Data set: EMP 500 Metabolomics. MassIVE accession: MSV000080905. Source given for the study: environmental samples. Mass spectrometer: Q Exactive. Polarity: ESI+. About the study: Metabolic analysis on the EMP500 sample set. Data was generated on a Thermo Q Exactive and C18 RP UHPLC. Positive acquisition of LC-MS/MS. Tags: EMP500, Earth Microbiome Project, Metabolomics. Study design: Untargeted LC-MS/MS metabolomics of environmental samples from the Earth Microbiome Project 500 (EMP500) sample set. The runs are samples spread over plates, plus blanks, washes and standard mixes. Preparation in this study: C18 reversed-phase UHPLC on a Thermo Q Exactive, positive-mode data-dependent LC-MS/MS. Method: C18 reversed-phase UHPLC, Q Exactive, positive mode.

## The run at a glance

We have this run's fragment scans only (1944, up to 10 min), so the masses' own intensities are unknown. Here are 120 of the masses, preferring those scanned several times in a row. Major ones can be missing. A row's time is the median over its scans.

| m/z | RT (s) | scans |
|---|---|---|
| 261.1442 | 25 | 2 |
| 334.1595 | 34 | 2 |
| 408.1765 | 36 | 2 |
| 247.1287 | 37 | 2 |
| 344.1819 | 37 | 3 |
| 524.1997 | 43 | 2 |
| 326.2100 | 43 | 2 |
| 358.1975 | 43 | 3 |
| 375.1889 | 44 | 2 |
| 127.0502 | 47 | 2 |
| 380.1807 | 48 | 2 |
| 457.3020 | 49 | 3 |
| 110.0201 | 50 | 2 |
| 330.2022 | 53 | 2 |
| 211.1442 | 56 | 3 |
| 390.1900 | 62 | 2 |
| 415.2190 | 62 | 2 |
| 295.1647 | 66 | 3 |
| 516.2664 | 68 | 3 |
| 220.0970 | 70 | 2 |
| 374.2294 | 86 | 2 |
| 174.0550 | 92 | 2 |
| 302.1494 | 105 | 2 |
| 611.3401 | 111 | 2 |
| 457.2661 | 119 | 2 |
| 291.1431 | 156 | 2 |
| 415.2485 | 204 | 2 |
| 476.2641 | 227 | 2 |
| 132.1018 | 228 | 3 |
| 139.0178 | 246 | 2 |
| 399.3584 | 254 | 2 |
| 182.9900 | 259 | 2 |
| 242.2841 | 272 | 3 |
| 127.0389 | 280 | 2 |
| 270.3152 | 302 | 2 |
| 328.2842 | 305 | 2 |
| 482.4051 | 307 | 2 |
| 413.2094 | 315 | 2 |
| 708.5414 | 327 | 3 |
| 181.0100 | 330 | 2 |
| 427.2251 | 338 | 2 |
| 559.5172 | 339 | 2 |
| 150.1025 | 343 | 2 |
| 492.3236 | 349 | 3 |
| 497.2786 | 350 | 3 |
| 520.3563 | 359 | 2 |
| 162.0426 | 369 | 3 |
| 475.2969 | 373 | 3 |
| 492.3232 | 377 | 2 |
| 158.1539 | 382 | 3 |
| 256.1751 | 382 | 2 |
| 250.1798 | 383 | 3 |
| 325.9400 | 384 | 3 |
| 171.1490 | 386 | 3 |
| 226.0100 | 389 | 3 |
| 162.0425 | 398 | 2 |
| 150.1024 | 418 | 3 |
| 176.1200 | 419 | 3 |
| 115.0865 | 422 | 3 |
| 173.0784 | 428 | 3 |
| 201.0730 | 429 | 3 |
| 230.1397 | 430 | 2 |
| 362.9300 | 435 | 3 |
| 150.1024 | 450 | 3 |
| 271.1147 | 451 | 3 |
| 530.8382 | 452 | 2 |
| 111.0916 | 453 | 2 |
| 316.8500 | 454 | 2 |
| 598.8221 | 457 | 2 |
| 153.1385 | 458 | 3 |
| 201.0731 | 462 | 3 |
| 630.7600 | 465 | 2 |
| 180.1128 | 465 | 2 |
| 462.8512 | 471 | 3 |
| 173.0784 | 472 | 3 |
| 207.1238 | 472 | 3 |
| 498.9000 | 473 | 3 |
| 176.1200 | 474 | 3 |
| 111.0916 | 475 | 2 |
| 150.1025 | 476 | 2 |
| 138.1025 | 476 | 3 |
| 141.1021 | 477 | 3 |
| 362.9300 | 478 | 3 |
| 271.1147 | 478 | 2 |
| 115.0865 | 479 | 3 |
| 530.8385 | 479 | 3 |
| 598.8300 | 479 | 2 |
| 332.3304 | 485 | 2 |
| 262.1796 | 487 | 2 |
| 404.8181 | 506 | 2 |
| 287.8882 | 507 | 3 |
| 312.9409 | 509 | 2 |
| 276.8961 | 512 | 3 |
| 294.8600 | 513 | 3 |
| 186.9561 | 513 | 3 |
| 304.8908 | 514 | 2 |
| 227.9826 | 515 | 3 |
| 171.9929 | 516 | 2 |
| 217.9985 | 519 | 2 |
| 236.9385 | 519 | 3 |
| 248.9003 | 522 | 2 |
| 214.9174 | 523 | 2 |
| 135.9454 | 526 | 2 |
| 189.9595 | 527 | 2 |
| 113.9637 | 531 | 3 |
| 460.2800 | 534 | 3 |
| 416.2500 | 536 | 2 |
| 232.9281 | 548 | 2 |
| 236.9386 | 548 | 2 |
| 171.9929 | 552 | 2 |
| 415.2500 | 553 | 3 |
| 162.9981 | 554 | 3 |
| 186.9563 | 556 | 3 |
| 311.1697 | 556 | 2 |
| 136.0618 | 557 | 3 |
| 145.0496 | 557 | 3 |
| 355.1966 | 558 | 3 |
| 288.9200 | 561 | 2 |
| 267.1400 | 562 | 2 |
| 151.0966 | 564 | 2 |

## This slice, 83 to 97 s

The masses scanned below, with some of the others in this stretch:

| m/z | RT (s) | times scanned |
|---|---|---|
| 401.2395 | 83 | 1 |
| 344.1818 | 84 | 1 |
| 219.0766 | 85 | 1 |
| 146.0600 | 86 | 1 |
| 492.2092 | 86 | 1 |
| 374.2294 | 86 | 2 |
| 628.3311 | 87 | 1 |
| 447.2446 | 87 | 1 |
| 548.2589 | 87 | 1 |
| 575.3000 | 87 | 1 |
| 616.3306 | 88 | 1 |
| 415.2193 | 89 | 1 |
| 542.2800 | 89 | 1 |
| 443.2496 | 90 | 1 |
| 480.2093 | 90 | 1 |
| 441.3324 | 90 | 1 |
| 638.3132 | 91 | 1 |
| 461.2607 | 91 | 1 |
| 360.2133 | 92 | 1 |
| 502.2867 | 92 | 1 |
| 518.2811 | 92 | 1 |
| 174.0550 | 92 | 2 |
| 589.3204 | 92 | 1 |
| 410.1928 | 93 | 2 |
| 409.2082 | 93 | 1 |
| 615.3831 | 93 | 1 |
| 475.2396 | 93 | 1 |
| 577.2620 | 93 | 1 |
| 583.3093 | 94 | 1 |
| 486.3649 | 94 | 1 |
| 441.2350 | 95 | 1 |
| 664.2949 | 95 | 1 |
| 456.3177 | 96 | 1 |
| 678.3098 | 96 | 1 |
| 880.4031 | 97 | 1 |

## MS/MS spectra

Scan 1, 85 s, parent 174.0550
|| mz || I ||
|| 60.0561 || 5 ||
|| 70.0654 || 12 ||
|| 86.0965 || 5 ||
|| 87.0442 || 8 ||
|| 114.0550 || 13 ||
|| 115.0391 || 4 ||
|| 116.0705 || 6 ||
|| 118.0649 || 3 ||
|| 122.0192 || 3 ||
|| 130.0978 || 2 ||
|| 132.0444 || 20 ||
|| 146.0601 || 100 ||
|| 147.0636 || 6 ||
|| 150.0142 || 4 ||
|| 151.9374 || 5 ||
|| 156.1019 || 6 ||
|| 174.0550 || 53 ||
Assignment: The ion is C10H8NO2+.
Ranked candidates:
N-Phenylmaleimide, O=C1C=CC(=O)N1c1ccccc1 as [M+H]+ (0.09)
(2-oxo-2,3-dihydro-1H-indol-3-yl)acetic acid, O=C(O)CC1C(O)=Nc2ccccc21 as [M+H-H2O]+ (0.06)
none of these (0.85)
Peak assignments:
174.0550: C10H8NO2+ (precursor)
146.0601: C9H8NO+ (CO lost)
132.0444: C8H6NO+ (C2H2O lost)

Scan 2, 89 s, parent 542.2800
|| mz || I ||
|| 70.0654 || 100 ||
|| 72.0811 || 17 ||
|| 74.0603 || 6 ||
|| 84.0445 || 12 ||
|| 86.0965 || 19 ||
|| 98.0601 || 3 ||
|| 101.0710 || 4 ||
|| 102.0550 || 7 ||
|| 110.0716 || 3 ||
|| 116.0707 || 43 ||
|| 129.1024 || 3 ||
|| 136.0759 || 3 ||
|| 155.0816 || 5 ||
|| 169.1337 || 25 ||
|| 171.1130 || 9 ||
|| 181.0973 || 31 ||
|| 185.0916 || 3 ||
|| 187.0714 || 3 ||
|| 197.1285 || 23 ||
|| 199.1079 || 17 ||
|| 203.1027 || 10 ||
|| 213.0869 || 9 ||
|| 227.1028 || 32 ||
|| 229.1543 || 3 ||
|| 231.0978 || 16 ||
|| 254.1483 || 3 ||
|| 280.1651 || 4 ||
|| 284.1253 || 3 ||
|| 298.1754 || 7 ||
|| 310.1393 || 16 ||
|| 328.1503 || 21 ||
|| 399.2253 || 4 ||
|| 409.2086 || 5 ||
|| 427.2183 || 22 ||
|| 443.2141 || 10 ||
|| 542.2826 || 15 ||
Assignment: Fragments with one fitting formula: 171.1130 C8H15N2O2+, 169.1337 C9H17N2O+, 116.0707 C5H10NO2+, 102.0550 C4H8NO2+, 86.0965 C5H12N+, 84.0445 C4H6NO+, 74.0603 C3H8NO+, 72.0811 C4H10N+, 70.0654 C4H8N+.

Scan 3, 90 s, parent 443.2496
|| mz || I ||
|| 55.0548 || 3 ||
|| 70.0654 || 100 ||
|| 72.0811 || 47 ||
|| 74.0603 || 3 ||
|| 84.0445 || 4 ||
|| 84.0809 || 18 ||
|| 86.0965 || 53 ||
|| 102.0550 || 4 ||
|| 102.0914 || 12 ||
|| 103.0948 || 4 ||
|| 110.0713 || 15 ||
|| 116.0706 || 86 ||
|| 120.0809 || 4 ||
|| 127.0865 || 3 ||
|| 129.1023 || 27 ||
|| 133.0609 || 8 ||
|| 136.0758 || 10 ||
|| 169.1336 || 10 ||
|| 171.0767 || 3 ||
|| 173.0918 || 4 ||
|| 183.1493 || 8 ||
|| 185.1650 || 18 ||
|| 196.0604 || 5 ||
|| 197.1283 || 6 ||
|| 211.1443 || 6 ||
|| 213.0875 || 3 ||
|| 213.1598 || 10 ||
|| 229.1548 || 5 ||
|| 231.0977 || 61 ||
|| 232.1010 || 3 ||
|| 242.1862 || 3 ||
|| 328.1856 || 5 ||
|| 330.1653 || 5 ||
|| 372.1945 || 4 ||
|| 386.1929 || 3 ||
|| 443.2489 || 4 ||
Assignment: C20H35N4O7+; most likely C20H34N4O7 as [M+H]+. No structure assigned.
Peak assignments:
443.2489: C20H35N4O7+ (precursor)
330.1653: C14H24N3O6+ (C6H11NO lost)
328.1856: C15H26N3O5+ (C5H9NO2 lost)
231.0977: C9H15N2O5+
229.1548: C11H21N2O3+
213.1598: C11H21N2O2+
211.1443: C11H19N2O2+
197.1283: C10H17N2O2+
196.0604: C9H10NO4+
185.1650: C10H21N2O+
183.1493: C10H19N2O+
169.1336: C9H17N2O+
136.0758: C8H10NO+
133.0609: C4H9N2O3+
129.1023: C6H13N2O+
116.0706: C5H10NO2+
110.0713: C5H8N3+
102.0914: C5H12NO+
86.0965: C5H12N+
84.0809: C5H10N+
84.0445: C4H6NO+
72.0811: C4H10N+
70.0654: C4H8N+

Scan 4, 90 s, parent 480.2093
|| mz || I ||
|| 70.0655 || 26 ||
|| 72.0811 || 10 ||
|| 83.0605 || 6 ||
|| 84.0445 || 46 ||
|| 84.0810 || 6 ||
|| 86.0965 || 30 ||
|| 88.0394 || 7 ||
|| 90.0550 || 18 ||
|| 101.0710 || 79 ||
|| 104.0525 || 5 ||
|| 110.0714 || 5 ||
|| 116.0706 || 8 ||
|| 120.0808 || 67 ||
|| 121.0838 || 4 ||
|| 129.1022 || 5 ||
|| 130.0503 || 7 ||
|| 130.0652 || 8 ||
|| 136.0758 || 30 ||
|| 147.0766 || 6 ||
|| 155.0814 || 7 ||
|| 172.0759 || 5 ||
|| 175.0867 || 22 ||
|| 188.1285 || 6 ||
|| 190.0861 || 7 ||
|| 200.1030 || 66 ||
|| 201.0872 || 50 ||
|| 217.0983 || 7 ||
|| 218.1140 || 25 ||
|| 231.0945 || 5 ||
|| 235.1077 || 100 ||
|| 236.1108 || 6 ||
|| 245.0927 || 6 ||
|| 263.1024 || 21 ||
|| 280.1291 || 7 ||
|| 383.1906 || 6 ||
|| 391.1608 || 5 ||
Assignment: Tentative composition C21H30N5O8+.
Peak assignments:
391.1608: C18H23N4O6+ (C3H7NO2 lost)
280.1291: C13H18N3O4+
263.1024: C13H15N2O4+
245.0927: C13H13N2O3+
235.1077: C12H15N2O3+
231.0945: C4H15N4O7+
218.1140: C8H16N3O4+
217.0983: C12H13N2O2+
201.0872: C8H13N2O4+
200.1030: C8H14N3O3+
190.0861: C11H12NO2+
188.1285: C9H18NO3+
175.0867: C10H11N2O+
172.0759: C11H10NO+
155.0814: C7H11N2O2+
147.0766: C5H11N2O3+
136.0758: C8H10NO+
130.0652: C9H8N+
130.0503: C5H8NO3+
129.1022: C6H13N2O+
120.0808: C8H10N+
116.0706: C5H10NO2+
110.0714: C5H8N3+
101.0710: C4H9N2O+
90.0550: C3H8NO2+
88.0394: C3H6NO2+
86.0965: C5H12N+
84.0810: C5H10N+
84.0445: C4H6NO+
83.0605: C4H7N2+
72.0811: C4H10N+
70.0655: C4H8N+

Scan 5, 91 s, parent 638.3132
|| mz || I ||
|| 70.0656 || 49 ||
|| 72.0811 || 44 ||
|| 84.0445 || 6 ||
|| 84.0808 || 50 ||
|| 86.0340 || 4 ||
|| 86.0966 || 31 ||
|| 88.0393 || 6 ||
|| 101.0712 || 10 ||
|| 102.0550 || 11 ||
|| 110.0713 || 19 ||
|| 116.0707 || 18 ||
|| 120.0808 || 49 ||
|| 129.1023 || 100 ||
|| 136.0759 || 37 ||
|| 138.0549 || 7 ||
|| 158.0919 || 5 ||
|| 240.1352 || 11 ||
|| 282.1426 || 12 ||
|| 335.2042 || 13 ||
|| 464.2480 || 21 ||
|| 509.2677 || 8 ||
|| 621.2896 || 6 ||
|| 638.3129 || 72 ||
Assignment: Formula candidates: C27H48N3O14+ 0.56. Assuming C27H48N3O14+: peaks explained: 621.2896 C27H45N2O14+, 464.2480 C21H38NO10+, 240.1352 C11H18N3O3+, 158.0919 C6H12N3O2+, 138.0549 C7H8NO2+, 136.0759 C8H10NO+, 129.1023 C6H13N2O+, 120.0808 C8H10N+, 116.0707 C5H10NO2+, 110.0713 C5H8N3+, 102.0550 C4H8NO2+, 101.0712 C4H9N2O+, 88.0393 C3H6NO2+, 86.0966 C5H12N+, 84.0808 C5H10N+, 84.0445 C4H6NO+, 72.0811 C4H10N+, 70.0656 C4H8N+.

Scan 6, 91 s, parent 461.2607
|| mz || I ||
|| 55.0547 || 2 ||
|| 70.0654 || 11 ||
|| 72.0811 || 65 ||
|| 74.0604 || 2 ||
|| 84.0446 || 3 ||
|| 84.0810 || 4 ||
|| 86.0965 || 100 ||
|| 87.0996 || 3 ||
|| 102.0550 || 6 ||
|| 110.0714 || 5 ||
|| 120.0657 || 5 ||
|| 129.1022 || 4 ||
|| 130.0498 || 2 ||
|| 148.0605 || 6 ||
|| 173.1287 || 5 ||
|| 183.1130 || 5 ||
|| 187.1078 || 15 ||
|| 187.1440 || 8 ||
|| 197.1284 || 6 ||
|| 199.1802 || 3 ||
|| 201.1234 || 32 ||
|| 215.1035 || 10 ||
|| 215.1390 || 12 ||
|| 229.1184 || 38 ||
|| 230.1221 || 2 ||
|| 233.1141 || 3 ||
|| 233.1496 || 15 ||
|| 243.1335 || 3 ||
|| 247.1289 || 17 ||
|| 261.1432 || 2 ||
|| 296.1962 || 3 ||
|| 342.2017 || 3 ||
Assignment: The ion is C20H37N4O8+.
Peak assignments:
247.1289: C10H19N2O5+
233.1496: C10H21N2O4+
229.1184: C10H17N2O4+
215.1390: C10H19N2O3+
215.1035: C9H15N2O4+
201.1234: C9H17N2O3+
197.1284: C10H17N2O2+
187.1440: C9H19N2O2+
187.1078: C8H15N2O3+
183.1130: C9H15N2O2+
173.1287: C8H17N2O2+
148.0605: C5H10NO4+
129.1022: C6H13N2O+
120.0657: C4H10NO3+
110.0714: C5H8N3+
102.0550: C4H8NO2+
86.0965: C5H12N+
72.0811: C4H10N+
70.0654: C4H8N+

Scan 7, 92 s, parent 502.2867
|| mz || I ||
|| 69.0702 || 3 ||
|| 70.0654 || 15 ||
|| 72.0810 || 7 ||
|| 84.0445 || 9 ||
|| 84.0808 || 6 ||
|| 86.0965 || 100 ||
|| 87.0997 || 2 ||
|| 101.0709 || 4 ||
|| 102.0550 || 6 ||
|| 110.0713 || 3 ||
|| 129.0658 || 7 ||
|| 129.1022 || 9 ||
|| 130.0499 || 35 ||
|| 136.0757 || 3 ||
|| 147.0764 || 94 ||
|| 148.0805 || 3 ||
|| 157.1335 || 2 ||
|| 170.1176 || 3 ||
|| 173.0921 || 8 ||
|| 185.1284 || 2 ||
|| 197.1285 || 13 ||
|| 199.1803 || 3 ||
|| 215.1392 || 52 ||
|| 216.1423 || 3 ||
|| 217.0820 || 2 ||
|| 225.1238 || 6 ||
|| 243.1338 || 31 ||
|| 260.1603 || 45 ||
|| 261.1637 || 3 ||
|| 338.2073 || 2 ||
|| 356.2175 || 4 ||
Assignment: C22H40N5O8+; most likely C22H39N5O8 as [M+H]+. No structure assigned.
Peak assignments:
260.1603: C11H22N3O4+
243.1338: C11H19N2O4+
225.1238: C11H17N2O3+
215.1392: C10H19N2O3+
197.1285: C10H17N2O2+
173.0921: C7H13N2O3+
147.0764: C5H11N2O3+
130.0499: C5H8NO3+
129.1022: C6H13N2O+
129.0658: C5H9N2O2+
102.0550: C4H8NO2+
101.0709: C4H9N2O+
86.0965: C5H12N+
84.0808: C5H10N+
84.0445: C4H6NO+
72.0810: C4H10N+
70.0654: C4H8N+

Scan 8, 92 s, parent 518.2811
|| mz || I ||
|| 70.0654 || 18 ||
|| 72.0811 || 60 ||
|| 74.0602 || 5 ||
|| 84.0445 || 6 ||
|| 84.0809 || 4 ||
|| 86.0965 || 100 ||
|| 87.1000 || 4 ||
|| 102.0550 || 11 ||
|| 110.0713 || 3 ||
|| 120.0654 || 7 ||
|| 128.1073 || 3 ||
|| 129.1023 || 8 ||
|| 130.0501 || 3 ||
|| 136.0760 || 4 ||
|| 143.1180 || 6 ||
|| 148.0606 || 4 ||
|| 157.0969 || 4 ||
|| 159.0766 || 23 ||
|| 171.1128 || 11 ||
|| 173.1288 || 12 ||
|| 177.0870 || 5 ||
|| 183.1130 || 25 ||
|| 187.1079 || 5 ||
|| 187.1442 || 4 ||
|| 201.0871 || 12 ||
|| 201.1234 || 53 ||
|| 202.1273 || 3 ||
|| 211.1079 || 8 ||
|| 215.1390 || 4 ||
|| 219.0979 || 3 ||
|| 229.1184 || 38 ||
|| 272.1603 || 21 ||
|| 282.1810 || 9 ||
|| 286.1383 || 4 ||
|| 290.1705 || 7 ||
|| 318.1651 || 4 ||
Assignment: C22H40N5O9+; most likely C22H39N5O9 as [M+H]+. No structure assigned.
Peak assignments:
290.1705: C12H24N3O5+
282.1810: C14H24N3O3+
272.1603: C12H22N3O4+
229.1184: C10H17N2O4+
215.1390: C10H19N2O3+
211.1079: C10H15N2O3+
201.1234: C9H17N2O3+
201.0871: C8H13N2O4+
187.1079: C8H15N2O3+
183.1130: C9H15N2O2+
177.0870: C6H13N2O4+
173.1288: C8H17N2O2+
171.1128: C8H15N2O2+
159.0766: C6H11N2O3+
157.0969: C7H13N2O2+
148.0606: C5H10NO4+
143.1180: C7H15N2O+
136.0760: C8H10NO+
129.1023: C6H13N2O+
120.0654: C4H10NO3+
102.0550: C4H8NO2+
86.0965: C5H12N+
84.0445: C4H6NO+
74.0602: C3H8NO+
72.0811: C4H10N+
70.0654: C4H8N+

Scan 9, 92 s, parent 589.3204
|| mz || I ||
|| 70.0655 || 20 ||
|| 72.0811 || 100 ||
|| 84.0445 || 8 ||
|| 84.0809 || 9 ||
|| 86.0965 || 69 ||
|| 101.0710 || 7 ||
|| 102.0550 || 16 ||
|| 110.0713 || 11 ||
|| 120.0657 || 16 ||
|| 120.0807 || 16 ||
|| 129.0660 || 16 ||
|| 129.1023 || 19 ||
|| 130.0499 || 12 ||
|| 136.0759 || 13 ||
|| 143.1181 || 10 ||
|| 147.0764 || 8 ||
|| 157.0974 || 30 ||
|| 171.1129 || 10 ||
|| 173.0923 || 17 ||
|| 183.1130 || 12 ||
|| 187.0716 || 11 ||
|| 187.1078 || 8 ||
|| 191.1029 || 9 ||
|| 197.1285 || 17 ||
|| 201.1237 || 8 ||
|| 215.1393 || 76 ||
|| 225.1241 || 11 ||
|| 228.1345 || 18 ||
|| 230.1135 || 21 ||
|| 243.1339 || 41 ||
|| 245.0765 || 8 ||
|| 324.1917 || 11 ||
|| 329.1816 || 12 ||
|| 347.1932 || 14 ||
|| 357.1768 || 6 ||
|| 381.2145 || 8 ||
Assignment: Fragments with one fitting formula: 173.0923 C7H13N2O3+, 171.1129 C8H15N2O2+, 157.0974 C7H13N2O2+, 147.0764 C5H11N2O3+, 143.1181 C7H15N2O+, 136.0759 C8H10NO+, 130.0499 C5H8NO3+, 129.1023 C6H13N2O+, 129.0660 C5H9N2O2+, 120.0807 C8H10N+, 120.0657 C4H10NO3+, 110.0713 C5H8N3+, 102.0550 C4H8NO2+, 101.0710 C4H9N2O+, 86.0965 C5H12N+, 84.0809 C5H10N+, 84.0445 C4H6NO+, 72.0811 C4H10N+, 70.0655 C4H8N+.

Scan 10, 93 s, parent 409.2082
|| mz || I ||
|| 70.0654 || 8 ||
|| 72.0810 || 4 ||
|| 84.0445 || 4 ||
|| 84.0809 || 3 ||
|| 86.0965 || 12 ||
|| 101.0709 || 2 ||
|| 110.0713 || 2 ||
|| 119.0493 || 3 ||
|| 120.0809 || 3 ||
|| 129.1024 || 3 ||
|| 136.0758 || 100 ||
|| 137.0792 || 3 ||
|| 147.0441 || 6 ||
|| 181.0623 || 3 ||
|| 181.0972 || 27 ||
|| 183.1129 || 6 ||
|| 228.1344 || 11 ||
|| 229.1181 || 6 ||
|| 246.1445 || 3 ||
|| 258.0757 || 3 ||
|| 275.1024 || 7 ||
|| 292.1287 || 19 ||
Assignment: C19H29N4O6+; most likely C19H28N4O6 as [M+H]+. No structure assigned.
Ranked candidates for C19H28N4O6 [M+H]+:
Tyr-Gln-Val, CC(C)C(NC(=O)C(CCC(N)=O)NC(=O)C(N)Cc1ccc(O)cc1)C(=O)O (0.50)
none of these (0.50)
Peak assignments:
292.1287: C14H18N3O4+ (C5H11NO2 lost)
275.1024: C14H15N2O4+ (C5H14N2O2 lost)
229.1181: C10H17N2O4+ (C9H12N2O2 lost)
228.1344: C10H18N3O3+ (C9H11NO3 lost)
183.1129: C9H15N2O2+
181.0972: C9H13N2O2+
147.0441: C9H7O2+
136.0758: C8H10NO+
86.0965: C5H12N+
84.0445: C4H6NO+
72.0810: C4H10N+
70.0654: C4H8N+

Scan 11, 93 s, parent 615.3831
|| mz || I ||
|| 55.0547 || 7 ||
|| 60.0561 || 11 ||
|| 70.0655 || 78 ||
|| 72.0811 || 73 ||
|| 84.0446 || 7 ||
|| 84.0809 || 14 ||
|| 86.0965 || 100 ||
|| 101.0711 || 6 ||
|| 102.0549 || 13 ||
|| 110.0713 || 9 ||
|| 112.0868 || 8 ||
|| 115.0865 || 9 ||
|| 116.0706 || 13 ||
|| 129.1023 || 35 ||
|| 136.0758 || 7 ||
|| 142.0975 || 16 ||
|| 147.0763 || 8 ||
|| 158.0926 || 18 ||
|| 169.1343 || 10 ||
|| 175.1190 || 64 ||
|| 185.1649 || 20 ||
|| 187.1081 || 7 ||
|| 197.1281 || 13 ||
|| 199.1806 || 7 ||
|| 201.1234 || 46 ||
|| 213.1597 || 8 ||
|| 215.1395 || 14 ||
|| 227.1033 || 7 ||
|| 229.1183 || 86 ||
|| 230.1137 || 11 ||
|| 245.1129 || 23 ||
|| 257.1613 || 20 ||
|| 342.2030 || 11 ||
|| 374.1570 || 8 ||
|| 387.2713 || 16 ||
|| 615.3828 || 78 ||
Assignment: C27H51N8O8+; most likely C27H50N8O8 as [M+H]+. No structure assigned.
Ranked candidates for C27H50N8O8 [M+H]+:
CC(C)CC(NC(=O)C(NC(=O)C(N)CCC(=O)O)C(C)C)C(=O)NC(C(=O)NC(CCCNC(=N)N)C(=O)O)C(C)C (in silico) (0.11)
none of these (0.89)
Peak assignments:
615.3828: C27H51N8O8+ (precursor)
387.2713: C17H35N6O4+
374.1570: C15H24N3O8+
342.2030: C16H28N3O5+
257.1613: C11H21N4O3+
245.1129: C10H17N2O5+
230.1137: C9H16N3O4+
229.1183: C10H17N2O4+
215.1395: C10H19N2O3+
213.1597: C11H21N2O2+
201.1234: C9H17N2O3+
199.1806: C11H23N2O+
197.1281: C10H17N2O2+
187.1081: C8H15N2O3+
185.1649: C10H21N2O+
175.1190: C6H15N4O2+
169.1343: C9H17N2O+
158.0926: C6H12N3O2+
147.0763: C5H11N2O3+
142.0975: C6H12N3O+
136.0758: C8H10NO+
129.1023: C6H13N2O+
116.0706: C5H10NO2+
115.0865: C5H11N2O+
112.0868: C5H10N3+
110.0713: C5H8N3+
102.0549: C4H8NO2+
101.0711: C4H9N2O+
86.0965: C5H12N+
84.0809: C5H10N+
84.0446: C4H6NO+
72.0811: C4H10N+
70.0655: C4H8N+
55.0547: C4H7+

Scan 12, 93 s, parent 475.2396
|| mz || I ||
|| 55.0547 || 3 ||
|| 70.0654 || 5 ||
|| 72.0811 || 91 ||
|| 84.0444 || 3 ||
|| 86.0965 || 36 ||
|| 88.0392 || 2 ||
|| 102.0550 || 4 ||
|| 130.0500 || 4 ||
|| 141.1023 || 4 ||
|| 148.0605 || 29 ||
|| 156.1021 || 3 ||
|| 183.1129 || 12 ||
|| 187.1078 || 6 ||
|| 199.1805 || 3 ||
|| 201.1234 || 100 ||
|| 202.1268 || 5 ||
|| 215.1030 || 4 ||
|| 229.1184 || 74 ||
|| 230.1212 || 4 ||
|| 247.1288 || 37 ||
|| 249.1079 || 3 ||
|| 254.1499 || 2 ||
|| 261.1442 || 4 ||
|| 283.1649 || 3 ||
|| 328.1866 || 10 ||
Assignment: C20H35N4O9+; most likely C20H34N4O9 as [M+H]+. No structure assigned. Likely class: Polypeptides.
Ranked candidates for C20H34N4O9 [M+H]+:
CC(C)C(NC(=O)C(N)CCC(=O)O)C(=O)NC(C(=O)NC(CCC(=O)O)C(=O)O)C(C)C (in silico) (0.20)
none of these (0.80)
Peak assignments:
328.1866: C15H26N3O5+ (C5H9NO4 lost)
261.1442: C11H21N2O5+
247.1288: C10H19N2O5+
229.1184: C10H17N2O4+
201.1234: C9H17N2O3+
187.1078: C8H15N2O3+
183.1129: C9H15N2O2+
148.0605: C5H10NO4+
86.0965: C5H12N+
72.0811: C4H10N+
70.0654: C4H8N+

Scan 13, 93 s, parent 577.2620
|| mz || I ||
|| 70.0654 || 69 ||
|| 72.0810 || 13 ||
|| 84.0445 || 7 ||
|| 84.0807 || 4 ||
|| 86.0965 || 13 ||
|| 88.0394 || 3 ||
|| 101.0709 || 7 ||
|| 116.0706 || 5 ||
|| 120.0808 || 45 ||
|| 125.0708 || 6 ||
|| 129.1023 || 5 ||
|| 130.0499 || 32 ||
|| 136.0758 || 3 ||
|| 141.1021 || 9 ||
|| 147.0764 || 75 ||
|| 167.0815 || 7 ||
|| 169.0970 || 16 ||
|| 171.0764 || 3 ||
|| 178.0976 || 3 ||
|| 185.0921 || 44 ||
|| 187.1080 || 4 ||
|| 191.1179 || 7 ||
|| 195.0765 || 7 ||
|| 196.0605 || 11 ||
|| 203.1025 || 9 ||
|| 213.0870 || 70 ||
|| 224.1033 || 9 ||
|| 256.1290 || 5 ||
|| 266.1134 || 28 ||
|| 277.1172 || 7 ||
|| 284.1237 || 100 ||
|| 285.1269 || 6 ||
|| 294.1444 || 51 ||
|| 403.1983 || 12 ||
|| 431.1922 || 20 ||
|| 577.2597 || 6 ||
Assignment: C26H37N6O9+; most likely C26H36N6O9 as [M+H]+. No structure assigned. Likely class: Polypeptides.
Ranked candidates for C26H36N6O9 [M+H]+:
CC(NC(=O)C1CCCN1C(=O)C(N)CC(=O)O)C(=O)NC(Cc1ccccc1)C(=O)NC(CCC(N)=O)C(=O)O (in silico) (0.21)
none of these (0.79)
Peak assignments:
577.2597: C26H37N6O9+ (precursor)
431.1922: C21H27N4O6+ (C5H10N2O3 lost)
294.1444: C14H20N3O4+
284.1237: C12H18N3O5+
266.1134: C12H16N3O4+
256.1290: C11H18N3O4+
224.1033: C10H14N3O3+
213.0870: C9H13N2O4+
203.1025: C8H15N2O4+
196.0605: C9H10NO4+
195.0765: C9H11N2O3+
191.1179: C11H15N2O+
185.0921: C8H13N2O3+
169.0970: C8H13N2O2+
167.0815: C8H11N2O2+
147.0764: C5H11N2O3+
141.1021: C7H13N2O+
130.0499: C5H8NO3+
129.1023: C6H13N2O+
125.0708: C6H9N2O+
120.0808: C8H10N+
116.0706: C5H10NO2+
101.0709: C4H9N2O+
86.0965: C5H12N+
84.0445: C4H6NO+
72.0810: C4H10N+
70.0654: C4H8N+

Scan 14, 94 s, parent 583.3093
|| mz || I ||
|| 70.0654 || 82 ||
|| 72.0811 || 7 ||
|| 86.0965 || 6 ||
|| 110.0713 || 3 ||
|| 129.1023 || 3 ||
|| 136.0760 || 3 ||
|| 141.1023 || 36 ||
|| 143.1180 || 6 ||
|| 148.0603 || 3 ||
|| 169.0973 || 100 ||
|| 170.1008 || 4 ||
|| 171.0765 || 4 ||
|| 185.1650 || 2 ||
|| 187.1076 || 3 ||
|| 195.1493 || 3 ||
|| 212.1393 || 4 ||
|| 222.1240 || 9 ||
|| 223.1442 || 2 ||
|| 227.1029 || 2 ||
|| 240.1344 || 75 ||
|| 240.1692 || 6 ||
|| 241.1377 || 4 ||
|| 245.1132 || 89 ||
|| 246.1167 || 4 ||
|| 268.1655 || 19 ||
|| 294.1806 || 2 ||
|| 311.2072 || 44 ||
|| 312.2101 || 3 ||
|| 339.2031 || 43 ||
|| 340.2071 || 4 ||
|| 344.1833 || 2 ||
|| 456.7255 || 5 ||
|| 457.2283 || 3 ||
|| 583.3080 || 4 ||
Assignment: C26H43N6O9+; most likely C26H42N6O9 as [M+H]+. No structure assigned. Likely class: Polypeptides.
Ranked candidates for C26H42N6O9 [M+H]+:
CC(N)C(=O)N1CCCC1C(=O)NC(C)C(=O)NC(C(=O)N1CCCC1C(=O)NC(CCC(=O)O)C(=O)O)C(C)C (in silico) (0.13)
none of these (0.87)
Peak assignments:
583.3080: C26H43N6O9+ (precursor)
268.1655: C13H22N3O3+
245.1132: C10H17N2O5+
240.1344: C11H18N3O3+
222.1240: C11H16N3O2+
169.0973: C8H13N2O2+
143.1180: C7H15N2O+
141.1023: C7H13N2O+
86.0965: C5H12N+
72.0811: C4H10N+
70.0654: C4H8N+

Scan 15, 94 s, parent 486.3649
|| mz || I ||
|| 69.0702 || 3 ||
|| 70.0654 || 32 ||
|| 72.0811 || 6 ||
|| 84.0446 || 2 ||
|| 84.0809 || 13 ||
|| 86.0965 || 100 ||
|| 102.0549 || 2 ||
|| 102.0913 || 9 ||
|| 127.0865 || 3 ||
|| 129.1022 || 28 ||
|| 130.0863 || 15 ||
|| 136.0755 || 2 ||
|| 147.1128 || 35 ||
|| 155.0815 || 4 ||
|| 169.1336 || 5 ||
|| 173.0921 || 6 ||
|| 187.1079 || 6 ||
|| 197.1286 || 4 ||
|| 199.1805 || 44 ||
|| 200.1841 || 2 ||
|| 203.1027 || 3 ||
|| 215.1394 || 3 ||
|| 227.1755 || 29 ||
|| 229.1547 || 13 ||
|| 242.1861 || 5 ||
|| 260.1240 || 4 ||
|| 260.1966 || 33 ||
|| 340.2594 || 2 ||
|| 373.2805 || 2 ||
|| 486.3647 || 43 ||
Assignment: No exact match. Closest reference: isoleucylisoleucyllysine, CCC(C)C(N)C(=O)NC(C(=O)NC(CCCCN)C(=O)O)C(C)CC ([M+H]+ 373.2809), shifted by +113.0841 (+C6H11NO). Formula C24H47N5O5, [M+H]+. Likely change: a leucine or isoleucine residue added. The scaffold is a hypothesis.
Peak assignments:
486.3647: C24H48N5O5+ (precursor)
373.2805: C18H37N4O4+ (C6H11NO lost)
340.2594: C18H34N3O3+ (C6H14N2O2 lost)
260.1966: C12H26N3O3+
242.1861: C12H24N3O2+
229.1547: C11H21N2O3+
227.1755: C12H23N2O2+
215.1394: C10H19N2O3+
199.1805: C11H23N2O+
197.1286: C10H17N2O2+
147.1128: C6H15N2O2+
136.0755: C8H10NO+
130.0863: C6H12NO2+
129.1022: C6H13N2O+
102.0549: C4H8NO2+
86.0965: C5H12N+
84.0809: C5H10N+
84.0446: C4H6NO+
72.0811: C4H10N+
70.0654: C4H8N+

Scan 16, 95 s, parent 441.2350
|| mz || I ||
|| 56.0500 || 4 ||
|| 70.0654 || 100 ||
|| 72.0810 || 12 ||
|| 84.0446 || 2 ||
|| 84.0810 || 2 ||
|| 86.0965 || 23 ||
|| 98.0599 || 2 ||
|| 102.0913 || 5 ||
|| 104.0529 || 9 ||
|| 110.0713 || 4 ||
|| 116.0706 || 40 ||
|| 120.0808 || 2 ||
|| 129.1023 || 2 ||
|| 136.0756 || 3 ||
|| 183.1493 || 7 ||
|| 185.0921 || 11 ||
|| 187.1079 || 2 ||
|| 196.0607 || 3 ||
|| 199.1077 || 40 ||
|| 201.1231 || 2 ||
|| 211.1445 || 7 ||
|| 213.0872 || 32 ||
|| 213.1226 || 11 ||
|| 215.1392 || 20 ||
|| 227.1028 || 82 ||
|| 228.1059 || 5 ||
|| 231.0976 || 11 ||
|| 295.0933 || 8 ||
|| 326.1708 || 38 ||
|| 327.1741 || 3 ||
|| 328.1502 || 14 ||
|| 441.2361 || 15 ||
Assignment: C20H33N4O7+; most likely C20H32N4O7 as [M+H]+. No structure assigned.
Peak assignments:
441.2361: C20H33N4O7+ (precursor)
328.1502: C14H22N3O6+ (C6H11NO lost)
326.1708: C15H24N3O5+ (C5H9NO2 lost)
295.0933: C13H15N2O6+ (C7H18N2O lost)
231.0976: C9H15N2O5+
227.1028: C10H15N2O4+
215.1392: C10H19N2O3+
213.1226: C10H17N2O3+
213.0872: C9H13N2O4+
211.1445: C11H19N2O2+
199.1077: C9H15N2O3+
185.0921: C8H13N2O3+
183.1493: C10H19N2O+
116.0706: C5H10NO2+
110.0713: C5H8N3+
102.0913: C5H12NO+
86.0965: C5H12N+
72.0810: C4H10N+
70.0654: C4H8N+

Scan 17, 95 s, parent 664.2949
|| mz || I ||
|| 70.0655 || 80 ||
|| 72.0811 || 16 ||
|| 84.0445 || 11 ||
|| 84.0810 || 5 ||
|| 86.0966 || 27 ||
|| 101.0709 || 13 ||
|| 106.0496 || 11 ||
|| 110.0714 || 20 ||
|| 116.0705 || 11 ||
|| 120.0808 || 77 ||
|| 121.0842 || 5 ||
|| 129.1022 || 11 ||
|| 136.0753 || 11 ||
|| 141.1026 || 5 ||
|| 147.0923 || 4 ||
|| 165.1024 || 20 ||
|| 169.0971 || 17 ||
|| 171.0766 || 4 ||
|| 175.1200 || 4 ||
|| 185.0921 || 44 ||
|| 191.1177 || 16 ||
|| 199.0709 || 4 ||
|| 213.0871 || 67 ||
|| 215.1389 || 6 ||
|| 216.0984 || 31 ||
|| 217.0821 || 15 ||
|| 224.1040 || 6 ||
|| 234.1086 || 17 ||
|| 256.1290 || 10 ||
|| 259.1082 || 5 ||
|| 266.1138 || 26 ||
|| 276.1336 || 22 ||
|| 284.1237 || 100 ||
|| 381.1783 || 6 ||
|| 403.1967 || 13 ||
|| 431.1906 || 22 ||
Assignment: Fragments with one fitting formula: 165.1024 C9H13N2O+, 141.1026 C7H13N2O+, 129.1022 C6H13N2O+, 120.0808 C8H10N+, 116.0705 C5H10NO2+, 110.0714 C5H8N3+, 106.0496 C3H8NO3+, 101.0709 C4H9N2O+, 86.0966 C5H12N+, 84.0810 C5H10N+, 84.0445 C4H6NO+, 72.0811 C4H10N+, 70.0655 C4H8N+.

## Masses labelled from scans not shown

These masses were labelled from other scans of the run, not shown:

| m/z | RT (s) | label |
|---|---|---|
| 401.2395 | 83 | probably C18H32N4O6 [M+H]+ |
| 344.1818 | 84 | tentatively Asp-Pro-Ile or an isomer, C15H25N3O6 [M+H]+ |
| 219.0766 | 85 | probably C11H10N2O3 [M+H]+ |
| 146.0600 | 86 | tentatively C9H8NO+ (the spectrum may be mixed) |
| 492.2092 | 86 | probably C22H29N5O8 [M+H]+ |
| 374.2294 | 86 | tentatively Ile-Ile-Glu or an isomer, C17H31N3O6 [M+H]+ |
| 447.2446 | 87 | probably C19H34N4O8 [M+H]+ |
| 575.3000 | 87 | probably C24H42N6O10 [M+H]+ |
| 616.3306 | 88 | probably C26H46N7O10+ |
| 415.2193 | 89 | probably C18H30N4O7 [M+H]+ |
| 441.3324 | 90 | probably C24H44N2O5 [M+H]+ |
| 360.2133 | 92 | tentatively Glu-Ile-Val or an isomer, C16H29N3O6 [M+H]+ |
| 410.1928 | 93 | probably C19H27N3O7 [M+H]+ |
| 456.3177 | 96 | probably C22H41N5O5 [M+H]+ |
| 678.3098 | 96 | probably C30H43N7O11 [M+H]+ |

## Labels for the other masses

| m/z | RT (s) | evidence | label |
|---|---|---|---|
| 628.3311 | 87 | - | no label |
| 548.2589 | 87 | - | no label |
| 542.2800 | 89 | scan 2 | no label |
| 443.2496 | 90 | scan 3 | probably C20H34N4O7 [M+H]+ |
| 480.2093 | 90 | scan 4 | tentatively C21H30N5O8+ |
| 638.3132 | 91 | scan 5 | no label |
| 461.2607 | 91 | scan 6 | C20H37N4O8+ |
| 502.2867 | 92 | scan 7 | probably C22H39N5O8 [M+H]+ |
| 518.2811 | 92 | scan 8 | probably C22H39N5O9 [M+H]+ |
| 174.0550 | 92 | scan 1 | C10H8NO2+ |
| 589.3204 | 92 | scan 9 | no label |
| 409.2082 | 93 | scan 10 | probably C19H28N4O6 [M+H]+ |
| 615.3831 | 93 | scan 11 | probably C27H50N8O8 [M+H]+ |
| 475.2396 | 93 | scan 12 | probably C20H34N4O9 [M+H]+ |
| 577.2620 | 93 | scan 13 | probably C26H36N6O9 [M+H]+ |
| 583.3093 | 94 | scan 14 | probably C26H42N6O9 [M+H]+ |
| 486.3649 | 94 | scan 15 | probably C24H47N5O5 [M+H]+ |
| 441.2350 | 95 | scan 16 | probably C20H32N4O7 [M+H]+ |
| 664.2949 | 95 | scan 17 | no label |
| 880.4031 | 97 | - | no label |